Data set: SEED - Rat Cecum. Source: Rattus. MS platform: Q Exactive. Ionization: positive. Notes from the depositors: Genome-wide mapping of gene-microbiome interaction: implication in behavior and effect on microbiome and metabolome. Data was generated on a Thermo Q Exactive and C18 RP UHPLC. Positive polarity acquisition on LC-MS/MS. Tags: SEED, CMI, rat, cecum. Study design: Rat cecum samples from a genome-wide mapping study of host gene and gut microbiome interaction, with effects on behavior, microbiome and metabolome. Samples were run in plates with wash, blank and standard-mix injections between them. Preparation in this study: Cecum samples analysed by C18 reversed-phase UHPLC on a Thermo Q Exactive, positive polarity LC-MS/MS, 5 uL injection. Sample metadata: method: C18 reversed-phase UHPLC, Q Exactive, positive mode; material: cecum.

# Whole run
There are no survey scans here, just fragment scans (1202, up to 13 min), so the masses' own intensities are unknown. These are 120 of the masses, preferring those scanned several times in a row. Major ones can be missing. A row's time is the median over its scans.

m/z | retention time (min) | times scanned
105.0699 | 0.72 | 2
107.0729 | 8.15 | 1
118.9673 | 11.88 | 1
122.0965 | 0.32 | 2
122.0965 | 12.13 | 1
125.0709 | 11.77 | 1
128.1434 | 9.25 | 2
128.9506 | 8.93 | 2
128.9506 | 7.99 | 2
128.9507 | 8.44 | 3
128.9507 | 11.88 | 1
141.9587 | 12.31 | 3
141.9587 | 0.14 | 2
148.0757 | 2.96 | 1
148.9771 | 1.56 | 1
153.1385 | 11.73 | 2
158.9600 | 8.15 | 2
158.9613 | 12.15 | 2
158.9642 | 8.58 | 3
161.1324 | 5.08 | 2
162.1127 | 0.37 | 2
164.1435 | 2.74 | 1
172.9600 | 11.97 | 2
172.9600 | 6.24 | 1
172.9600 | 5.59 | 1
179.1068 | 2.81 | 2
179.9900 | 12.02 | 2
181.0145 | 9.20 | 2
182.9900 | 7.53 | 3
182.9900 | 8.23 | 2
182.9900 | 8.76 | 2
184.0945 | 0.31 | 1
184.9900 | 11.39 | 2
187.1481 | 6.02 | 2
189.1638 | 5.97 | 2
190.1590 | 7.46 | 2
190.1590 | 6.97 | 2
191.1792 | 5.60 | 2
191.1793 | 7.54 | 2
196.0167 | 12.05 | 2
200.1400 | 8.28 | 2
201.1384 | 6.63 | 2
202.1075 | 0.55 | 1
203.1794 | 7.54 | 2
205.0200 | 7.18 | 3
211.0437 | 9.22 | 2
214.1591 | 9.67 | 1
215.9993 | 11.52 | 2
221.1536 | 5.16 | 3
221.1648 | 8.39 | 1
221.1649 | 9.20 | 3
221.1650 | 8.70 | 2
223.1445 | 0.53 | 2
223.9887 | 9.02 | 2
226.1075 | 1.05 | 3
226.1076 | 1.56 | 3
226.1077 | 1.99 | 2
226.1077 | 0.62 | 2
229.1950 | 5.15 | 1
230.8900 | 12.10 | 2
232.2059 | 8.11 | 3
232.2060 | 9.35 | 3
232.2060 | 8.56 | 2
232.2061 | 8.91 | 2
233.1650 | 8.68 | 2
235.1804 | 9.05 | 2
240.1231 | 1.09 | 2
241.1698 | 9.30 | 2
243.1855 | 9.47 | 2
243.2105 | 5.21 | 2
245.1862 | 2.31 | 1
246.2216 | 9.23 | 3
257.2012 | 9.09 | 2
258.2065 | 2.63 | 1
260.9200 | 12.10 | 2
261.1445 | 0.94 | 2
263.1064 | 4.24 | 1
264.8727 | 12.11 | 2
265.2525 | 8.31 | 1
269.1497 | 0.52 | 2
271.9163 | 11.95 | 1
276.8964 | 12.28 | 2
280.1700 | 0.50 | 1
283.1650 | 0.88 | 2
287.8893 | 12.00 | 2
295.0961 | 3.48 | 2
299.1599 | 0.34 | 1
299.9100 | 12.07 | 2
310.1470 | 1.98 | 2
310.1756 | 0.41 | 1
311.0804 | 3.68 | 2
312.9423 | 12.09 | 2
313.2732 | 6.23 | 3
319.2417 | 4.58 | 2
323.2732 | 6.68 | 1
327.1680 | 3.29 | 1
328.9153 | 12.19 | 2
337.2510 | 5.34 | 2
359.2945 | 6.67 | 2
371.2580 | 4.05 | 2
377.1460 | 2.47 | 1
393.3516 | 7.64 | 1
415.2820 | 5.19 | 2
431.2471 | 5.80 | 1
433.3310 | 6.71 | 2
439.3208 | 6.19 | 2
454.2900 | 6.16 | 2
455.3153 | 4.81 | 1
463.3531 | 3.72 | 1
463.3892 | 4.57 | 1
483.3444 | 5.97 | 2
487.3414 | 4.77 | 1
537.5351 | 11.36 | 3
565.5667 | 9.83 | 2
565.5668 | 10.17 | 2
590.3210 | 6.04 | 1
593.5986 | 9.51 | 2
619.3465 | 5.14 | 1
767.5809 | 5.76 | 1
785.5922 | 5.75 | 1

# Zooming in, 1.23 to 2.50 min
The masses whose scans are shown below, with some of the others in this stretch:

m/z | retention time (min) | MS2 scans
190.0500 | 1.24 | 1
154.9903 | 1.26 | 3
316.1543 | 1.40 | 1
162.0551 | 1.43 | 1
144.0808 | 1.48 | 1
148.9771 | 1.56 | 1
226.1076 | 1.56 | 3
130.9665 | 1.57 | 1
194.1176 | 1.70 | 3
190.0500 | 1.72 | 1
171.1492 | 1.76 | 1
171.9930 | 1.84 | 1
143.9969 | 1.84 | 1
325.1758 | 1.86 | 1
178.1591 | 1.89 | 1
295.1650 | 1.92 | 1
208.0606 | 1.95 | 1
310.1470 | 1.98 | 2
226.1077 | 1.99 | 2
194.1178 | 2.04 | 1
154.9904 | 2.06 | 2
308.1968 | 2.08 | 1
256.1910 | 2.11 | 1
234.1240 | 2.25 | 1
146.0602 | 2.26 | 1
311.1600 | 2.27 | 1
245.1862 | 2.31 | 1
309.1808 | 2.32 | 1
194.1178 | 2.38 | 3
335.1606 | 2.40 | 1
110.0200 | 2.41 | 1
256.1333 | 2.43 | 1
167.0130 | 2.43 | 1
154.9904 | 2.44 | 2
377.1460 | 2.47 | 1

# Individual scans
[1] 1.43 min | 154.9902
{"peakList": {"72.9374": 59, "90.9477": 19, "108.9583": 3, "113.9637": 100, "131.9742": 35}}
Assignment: Likely inorganic or metal-containing ion. Estimated probability 0.80.

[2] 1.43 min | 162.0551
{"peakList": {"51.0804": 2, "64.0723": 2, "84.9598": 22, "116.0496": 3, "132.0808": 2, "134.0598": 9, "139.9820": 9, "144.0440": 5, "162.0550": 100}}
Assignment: Best ion formula, uncertain: C9H8NO2+.

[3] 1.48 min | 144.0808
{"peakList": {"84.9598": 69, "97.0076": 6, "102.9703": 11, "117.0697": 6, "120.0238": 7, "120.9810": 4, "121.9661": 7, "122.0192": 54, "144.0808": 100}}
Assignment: Likely inorganic or metal-containing ion. A better scan would help confirm this. Estimated probability 0.78.

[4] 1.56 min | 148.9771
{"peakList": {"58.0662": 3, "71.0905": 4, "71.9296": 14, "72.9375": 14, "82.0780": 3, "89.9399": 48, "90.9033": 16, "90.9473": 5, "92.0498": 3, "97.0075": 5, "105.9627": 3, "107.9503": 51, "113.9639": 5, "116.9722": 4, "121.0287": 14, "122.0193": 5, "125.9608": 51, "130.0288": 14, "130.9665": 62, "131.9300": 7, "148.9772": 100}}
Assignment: Likely inorganic or metal-containing ion. Estimated probability 0.80.

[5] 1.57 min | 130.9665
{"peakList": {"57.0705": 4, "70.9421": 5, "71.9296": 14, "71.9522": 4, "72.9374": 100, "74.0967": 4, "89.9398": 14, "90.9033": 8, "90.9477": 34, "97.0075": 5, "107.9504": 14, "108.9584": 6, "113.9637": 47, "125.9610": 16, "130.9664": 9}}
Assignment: Likely inorganic or metal-containing ion. Estimated probability 0.80.

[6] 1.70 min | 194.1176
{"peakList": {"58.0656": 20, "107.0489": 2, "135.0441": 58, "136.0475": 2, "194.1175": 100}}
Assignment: Tentatively (4-carboxyphenyl)methyl-trimethylazanium, C[N+](C)(C)Cc1ccc(C(=O)O)cc1 (C11H16NO2, [M]+). Estimated probability 0.58.
Assigned peaks:
- 58.0656 C3H8N+
- 135.0441 C8H7O2+ (C3H9N lost)
- 194.1175 C11H16NO2+ (precursor)
Ranked candidates for C11H16NO2 [M]+:
- (4-carboxyphenyl)methyl-trimethylazanium, C[N+](C)(C)Cc1ccc(C(=O)O)cc1 58%
- (3-carboxyphenyl)methyl-trimethylazanium, C[N+](C)(C)Cc1cccc(C(=O)O)c1 6%
- not listed 36%

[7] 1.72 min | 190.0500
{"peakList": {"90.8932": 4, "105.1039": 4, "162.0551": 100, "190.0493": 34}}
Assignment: Likely formula C10H7NO3 ([M+H]+, ion C10H8NO3+). Estimated probability 0.89.
Assigned peaks:
- 162.0551 C9H8NO2+ (CO lost)
- 190.0493 C10H8NO3+ (precursor)
Ranked candidates for C10H7NO3 [M+H]+:
- Kynurenic acid, O=C(O)c1cc(=O)c2ccccc2[nH]1 38%
- (8-hydroxyquinolin-2-yl) formate, O=COc1ccc2cccc(O)c2n1 7%
- 8-hydroxy-2-quinolinecarboxylic acid, O=C(O)c1ccc2cccc(O)c2n1 3%
- not listed 52%

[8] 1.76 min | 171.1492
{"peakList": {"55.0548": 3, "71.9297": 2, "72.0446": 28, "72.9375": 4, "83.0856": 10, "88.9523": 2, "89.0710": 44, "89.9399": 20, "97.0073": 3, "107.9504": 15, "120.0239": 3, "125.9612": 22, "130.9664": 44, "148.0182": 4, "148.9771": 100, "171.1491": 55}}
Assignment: Best ion formula, uncertain: C9H19N2O+. Much of the strong signal is not assigned to this ion.

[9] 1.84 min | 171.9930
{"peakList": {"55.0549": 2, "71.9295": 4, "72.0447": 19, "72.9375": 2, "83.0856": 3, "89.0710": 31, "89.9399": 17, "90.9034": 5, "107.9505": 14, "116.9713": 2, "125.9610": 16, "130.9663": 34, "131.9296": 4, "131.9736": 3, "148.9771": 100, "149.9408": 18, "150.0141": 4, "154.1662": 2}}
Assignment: Likely inorganic or metal-containing ion. Estimated probability 0.80.

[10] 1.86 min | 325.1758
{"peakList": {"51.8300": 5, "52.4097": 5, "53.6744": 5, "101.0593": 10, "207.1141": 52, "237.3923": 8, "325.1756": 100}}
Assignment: Best ion formula, uncertain: C16H25N2O5+. A better scan would help confirm this.

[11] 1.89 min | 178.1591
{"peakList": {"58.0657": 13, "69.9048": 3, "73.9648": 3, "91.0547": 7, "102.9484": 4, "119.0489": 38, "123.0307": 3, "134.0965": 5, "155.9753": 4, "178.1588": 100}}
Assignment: Best ion formula, uncertain: C12H20N+.

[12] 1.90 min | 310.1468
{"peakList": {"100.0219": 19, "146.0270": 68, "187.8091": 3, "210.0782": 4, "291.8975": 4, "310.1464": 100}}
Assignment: Best ion formula, uncertain: C16H24NO3S+. Estimated probability 0.66.
Assigned peaks:
- 100.0219 C4H6NS+
- 146.0270 C5H8NO2S+
- 310.1464 C16H24NO3S+ (precursor)
Ranked candidates for C16H23NO3S [M+H]+:
- CCC(C)(C)c1ccc(OCC2NC(C(=O)O)CS2)cc1 22%
- Cc1ccc(C(C)(C)C)c(OCC2NC(C(=O)O)CS2)c1 4%
- not listed 74%

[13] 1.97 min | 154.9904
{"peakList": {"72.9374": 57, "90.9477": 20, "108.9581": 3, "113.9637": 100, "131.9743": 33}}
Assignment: Likely inorganic or metal-containing ion. Estimated probability 0.80.

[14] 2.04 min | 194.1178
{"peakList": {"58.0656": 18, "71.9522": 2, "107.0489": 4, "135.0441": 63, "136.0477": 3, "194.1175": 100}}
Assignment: Tentatively (4-carboxyphenyl)methyl-trimethylazanium, C[N+](C)(C)Cc1ccc(C(=O)O)cc1 (C11H16NO2, [M]+). Estimated probability 0.58.
Assigned peaks:
- 58.0656 C3H8N+
- 107.0489 C7H7O+ (C4H9NO lost)
- 135.0441 C8H7O2+ (C3H9N lost)
- 194.1175 C11H16NO2+ (precursor)
Ranked candidates for C11H16NO2 [M]+:
- (4-carboxyphenyl)methyl-trimethylazanium, C[N+](C)(C)Cc1ccc(C(=O)O)cc1 58%
- (3-carboxyphenyl)methyl-trimethylazanium, C[N+](C)(C)Cc1cccc(C(=O)O)c1 6%
- not listed 36%

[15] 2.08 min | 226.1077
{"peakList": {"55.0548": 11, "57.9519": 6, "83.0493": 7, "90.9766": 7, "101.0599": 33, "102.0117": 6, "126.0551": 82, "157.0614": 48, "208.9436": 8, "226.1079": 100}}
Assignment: Best ion formula, uncertain: C11H16NO4+. Estimated probability 0.63.
Assigned peaks:
- 55.0548 C4H7+
- 83.0493 C5H7O+
- 101.0599 C5H9O2+
- 126.0551 C6H8NO2+
- 226.1079 C11H16NO4+ (precursor)
Ranked candidates for C11H15NO4 [M+H]+:
- 5-(3-hydroxy-2-methyl-4-oxo-1-pyridinyl)pentanoic acid, Cc1c(O)c(=O)ccn1CCCCC(=O)O 35%
- not listed 65%

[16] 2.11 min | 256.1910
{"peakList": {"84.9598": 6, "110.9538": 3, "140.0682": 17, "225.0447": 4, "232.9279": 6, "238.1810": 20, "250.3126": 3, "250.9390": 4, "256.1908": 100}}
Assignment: Ion formula C14H26NO3+; adduct and structure open. A better scan would help confirm this.

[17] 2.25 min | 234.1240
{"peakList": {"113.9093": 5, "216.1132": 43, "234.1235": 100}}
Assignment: Likely formula C12H15N3O2 ([M+H]+, ion C12H16N3O2+). A better scan would help confirm this. Estimated probability 0.73.
Assigned peaks:
- 216.1132 C12H14N3O+ (H2O lost)
- 234.1235 C12H16N3O2+ (precursor)

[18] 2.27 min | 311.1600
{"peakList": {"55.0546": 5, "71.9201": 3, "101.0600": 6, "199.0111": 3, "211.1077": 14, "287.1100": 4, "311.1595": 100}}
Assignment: Best ion formula, uncertain: C15H23N2O5+. A better scan would help confirm this. Estimated probability 0.70.
Assigned peaks:
- 55.0546 C4H7+
- 101.0600 C5H9O2+
- 211.1077 C10H15N2O3+
- 311.1595 C15H23N2O5+ (precursor)

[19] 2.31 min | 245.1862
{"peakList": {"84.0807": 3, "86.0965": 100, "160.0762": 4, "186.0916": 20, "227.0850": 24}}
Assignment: Likely formula C12H24N2O3 ([M+H]+, ion C12H25N2O3+). Estimated probability 0.86. Class: Carboxylic acids and derivatives.
Assigned peaks:
- 86.0965 C5H12N+
Ranked candidates for C12H24N2O3 [M+H]+:
- H-Leu-Ile-OH, CCC(C)C(NC(=O)C(N)CC(C)C)C(=O)O 7%
- Leucylleucine, CC(C)CC(N)C(=O)NC(CC(C)C)C(=O)O 6%
- not listed 87%

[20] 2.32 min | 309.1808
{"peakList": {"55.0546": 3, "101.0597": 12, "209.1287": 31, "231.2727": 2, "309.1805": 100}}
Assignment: Best ion formula, uncertain: C16H25N2O4+. Estimated probability 0.58.
Assigned peaks:
- 55.0546 C4H7+
- 101.0597 C5H9O2+
- 209.1287 C11H17N2O2+
- 309.1805 C16H25N2O4+ (precursor)

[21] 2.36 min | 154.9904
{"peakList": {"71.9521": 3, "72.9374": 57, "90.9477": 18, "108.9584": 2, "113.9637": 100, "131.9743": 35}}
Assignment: Likely inorganic or metal-containing ion. Estimated probability 0.80.

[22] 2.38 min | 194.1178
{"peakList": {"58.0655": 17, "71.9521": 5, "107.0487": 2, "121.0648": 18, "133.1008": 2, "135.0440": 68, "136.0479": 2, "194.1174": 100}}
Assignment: Tentatively (4-carboxyphenyl)methyl-trimethylazanium, C[N+](C)(C)Cc1ccc(C(=O)O)cc1 (C11H16NO2, [M]+). Estimated probability 0.56.
Assigned peaks:
- 58.0655 C3H8N+
- 121.0648 C8H9O+ (C3H7NO lost)
- 135.0440 C8H7O2+ (C3H9N lost)
- 194.1174 C11H16NO2+ (precursor)
Ranked candidates for C11H16NO2 [M]+:
- (4-carboxyphenyl)methyl-trimethylazanium, C[N+](C)(C)Cc1ccc(C(=O)O)cc1 56%
- (3-carboxyphenyl)methyl-trimethylazanium, C[N+](C)(C)Cc1cccc(C(=O)O)c1 6%
- not listed 38%

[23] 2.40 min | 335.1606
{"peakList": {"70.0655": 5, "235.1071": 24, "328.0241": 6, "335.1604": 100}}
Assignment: Likely formula C17H22N2O5 ([M+H]+, ion C17H23N2O5+). A better scan would help confirm this. Estimated probability 0.76.
Assigned peaks:
- 70.0655 C4H8N+
- 235.1071 C12H15N2O3+
- 335.1604 C17H23N2O5+ (precursor)

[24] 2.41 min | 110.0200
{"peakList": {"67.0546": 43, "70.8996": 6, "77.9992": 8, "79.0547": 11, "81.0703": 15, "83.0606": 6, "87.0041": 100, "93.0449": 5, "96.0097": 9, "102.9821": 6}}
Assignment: Likely inorganic or metal-containing ion. A better scan would help confirm this. Estimated probability 0.90.

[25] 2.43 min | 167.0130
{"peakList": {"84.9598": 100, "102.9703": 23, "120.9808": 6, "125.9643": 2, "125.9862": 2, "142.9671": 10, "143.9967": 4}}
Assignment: Likely inorganic or metal-containing ion. Estimated probability 0.80.

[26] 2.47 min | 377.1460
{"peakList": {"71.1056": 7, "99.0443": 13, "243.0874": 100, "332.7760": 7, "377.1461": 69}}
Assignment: Likely Riboflavin, Cc1cc2nc3c(=O)[nH]c(=O)nc-3n(CC(O)C(O)C(O)CO)c2cc1C or a close isomer (C17H20N4O6, [M+H]+). Estimated probability 0.81. Class: Pteridines and derivatives.
Assigned peaks:
- 99.0443 C5H7O2+
- 243.0874 C12H11N4O2+
- 377.1461 C17H21N4O6+ (precursor)
Ranked candidates for C17H20N4O6 [M+H]+:
- Riboflavin, Cc1cc2nc3c(=O)[nH]c(=O)nc-3n(CC(O)C(O)C(O)CO)c2cc1C 45%
- Cc1ccc2c(nc3c(=O)[nH]c(=O)nc-3n2CC(O)C(O)C(O)CO)c1C 16%
- not listed 39%

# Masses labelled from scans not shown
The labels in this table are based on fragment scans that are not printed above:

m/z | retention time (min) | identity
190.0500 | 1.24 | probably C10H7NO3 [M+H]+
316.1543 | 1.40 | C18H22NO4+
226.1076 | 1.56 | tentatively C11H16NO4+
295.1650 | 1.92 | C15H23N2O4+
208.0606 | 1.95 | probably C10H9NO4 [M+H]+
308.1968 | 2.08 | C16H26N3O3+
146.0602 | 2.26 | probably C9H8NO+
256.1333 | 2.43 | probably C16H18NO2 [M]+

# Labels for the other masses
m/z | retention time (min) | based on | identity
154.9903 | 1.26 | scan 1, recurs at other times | probably an inorganic or metal-containing ion (perhaps background, or a peak's tail)
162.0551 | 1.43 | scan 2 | tentatively C9H8NO2+
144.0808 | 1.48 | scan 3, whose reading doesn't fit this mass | unknown
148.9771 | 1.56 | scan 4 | probably an inorganic or metal-containing ion
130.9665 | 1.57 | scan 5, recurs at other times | probably an inorganic or metal-containing ion (perhaps background, or a peak's tail)
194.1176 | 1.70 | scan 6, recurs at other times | tentatively (4-carboxyphenyl)methyl-trimethylazanium, C11H16NO2 [M]+, usually a lab contaminant (perhaps background, or a peak's tail)
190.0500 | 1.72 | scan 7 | probably C10H7NO3 [M+H]+
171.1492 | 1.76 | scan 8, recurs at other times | tentatively C9H19N2O+ (the spectrum may be mixed) (perhaps background, or a peak's tail)
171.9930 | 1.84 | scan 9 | probably an inorganic or metal-containing ion
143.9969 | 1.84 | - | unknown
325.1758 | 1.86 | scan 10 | tentatively C16H25N2O5+
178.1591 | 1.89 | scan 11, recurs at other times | tentatively C12H20N+ (perhaps background, or a peak's tail)
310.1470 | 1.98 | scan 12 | tentatively C16H24NO3S+
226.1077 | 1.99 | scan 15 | tentatively C11H16NO4+
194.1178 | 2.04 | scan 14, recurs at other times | tentatively (4-carboxyphenyl)methyl-trimethylazanium, C11H16NO2 [M]+, usually a lab contaminant (perhaps background, or a peak's tail)
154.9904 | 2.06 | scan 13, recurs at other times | probably an inorganic or metal-containing ion (perhaps background, or a peak's tail)
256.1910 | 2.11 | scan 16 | probably C14H26NO3+
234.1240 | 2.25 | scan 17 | probably C12H15N3O2 [M+H]+
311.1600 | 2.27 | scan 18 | tentatively C15H23N2O5+
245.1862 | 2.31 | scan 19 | probably C12H24N2O3 [M+H]+
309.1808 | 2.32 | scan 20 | tentatively C16H25N2O4+
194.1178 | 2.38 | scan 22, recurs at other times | tentatively (4-carboxyphenyl)methyl-trimethylazanium, C11H16NO2 [M]+, usually a lab contaminant (perhaps background, or a peak's tail)
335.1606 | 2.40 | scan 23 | probably C17H22N2O5 [M+H]+
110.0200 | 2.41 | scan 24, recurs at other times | probably an inorganic or metal-containing ion (perhaps background, or a peak's tail)
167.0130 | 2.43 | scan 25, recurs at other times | probably an inorganic or metal-containing ion (perhaps background, or a peak's tail)
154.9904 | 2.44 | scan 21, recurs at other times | probably an inorganic or metal-containing ion (perhaps background, or a peak's tail)
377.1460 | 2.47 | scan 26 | likely Riboflavin or an isomer, C17H20N4O6 [M+H]+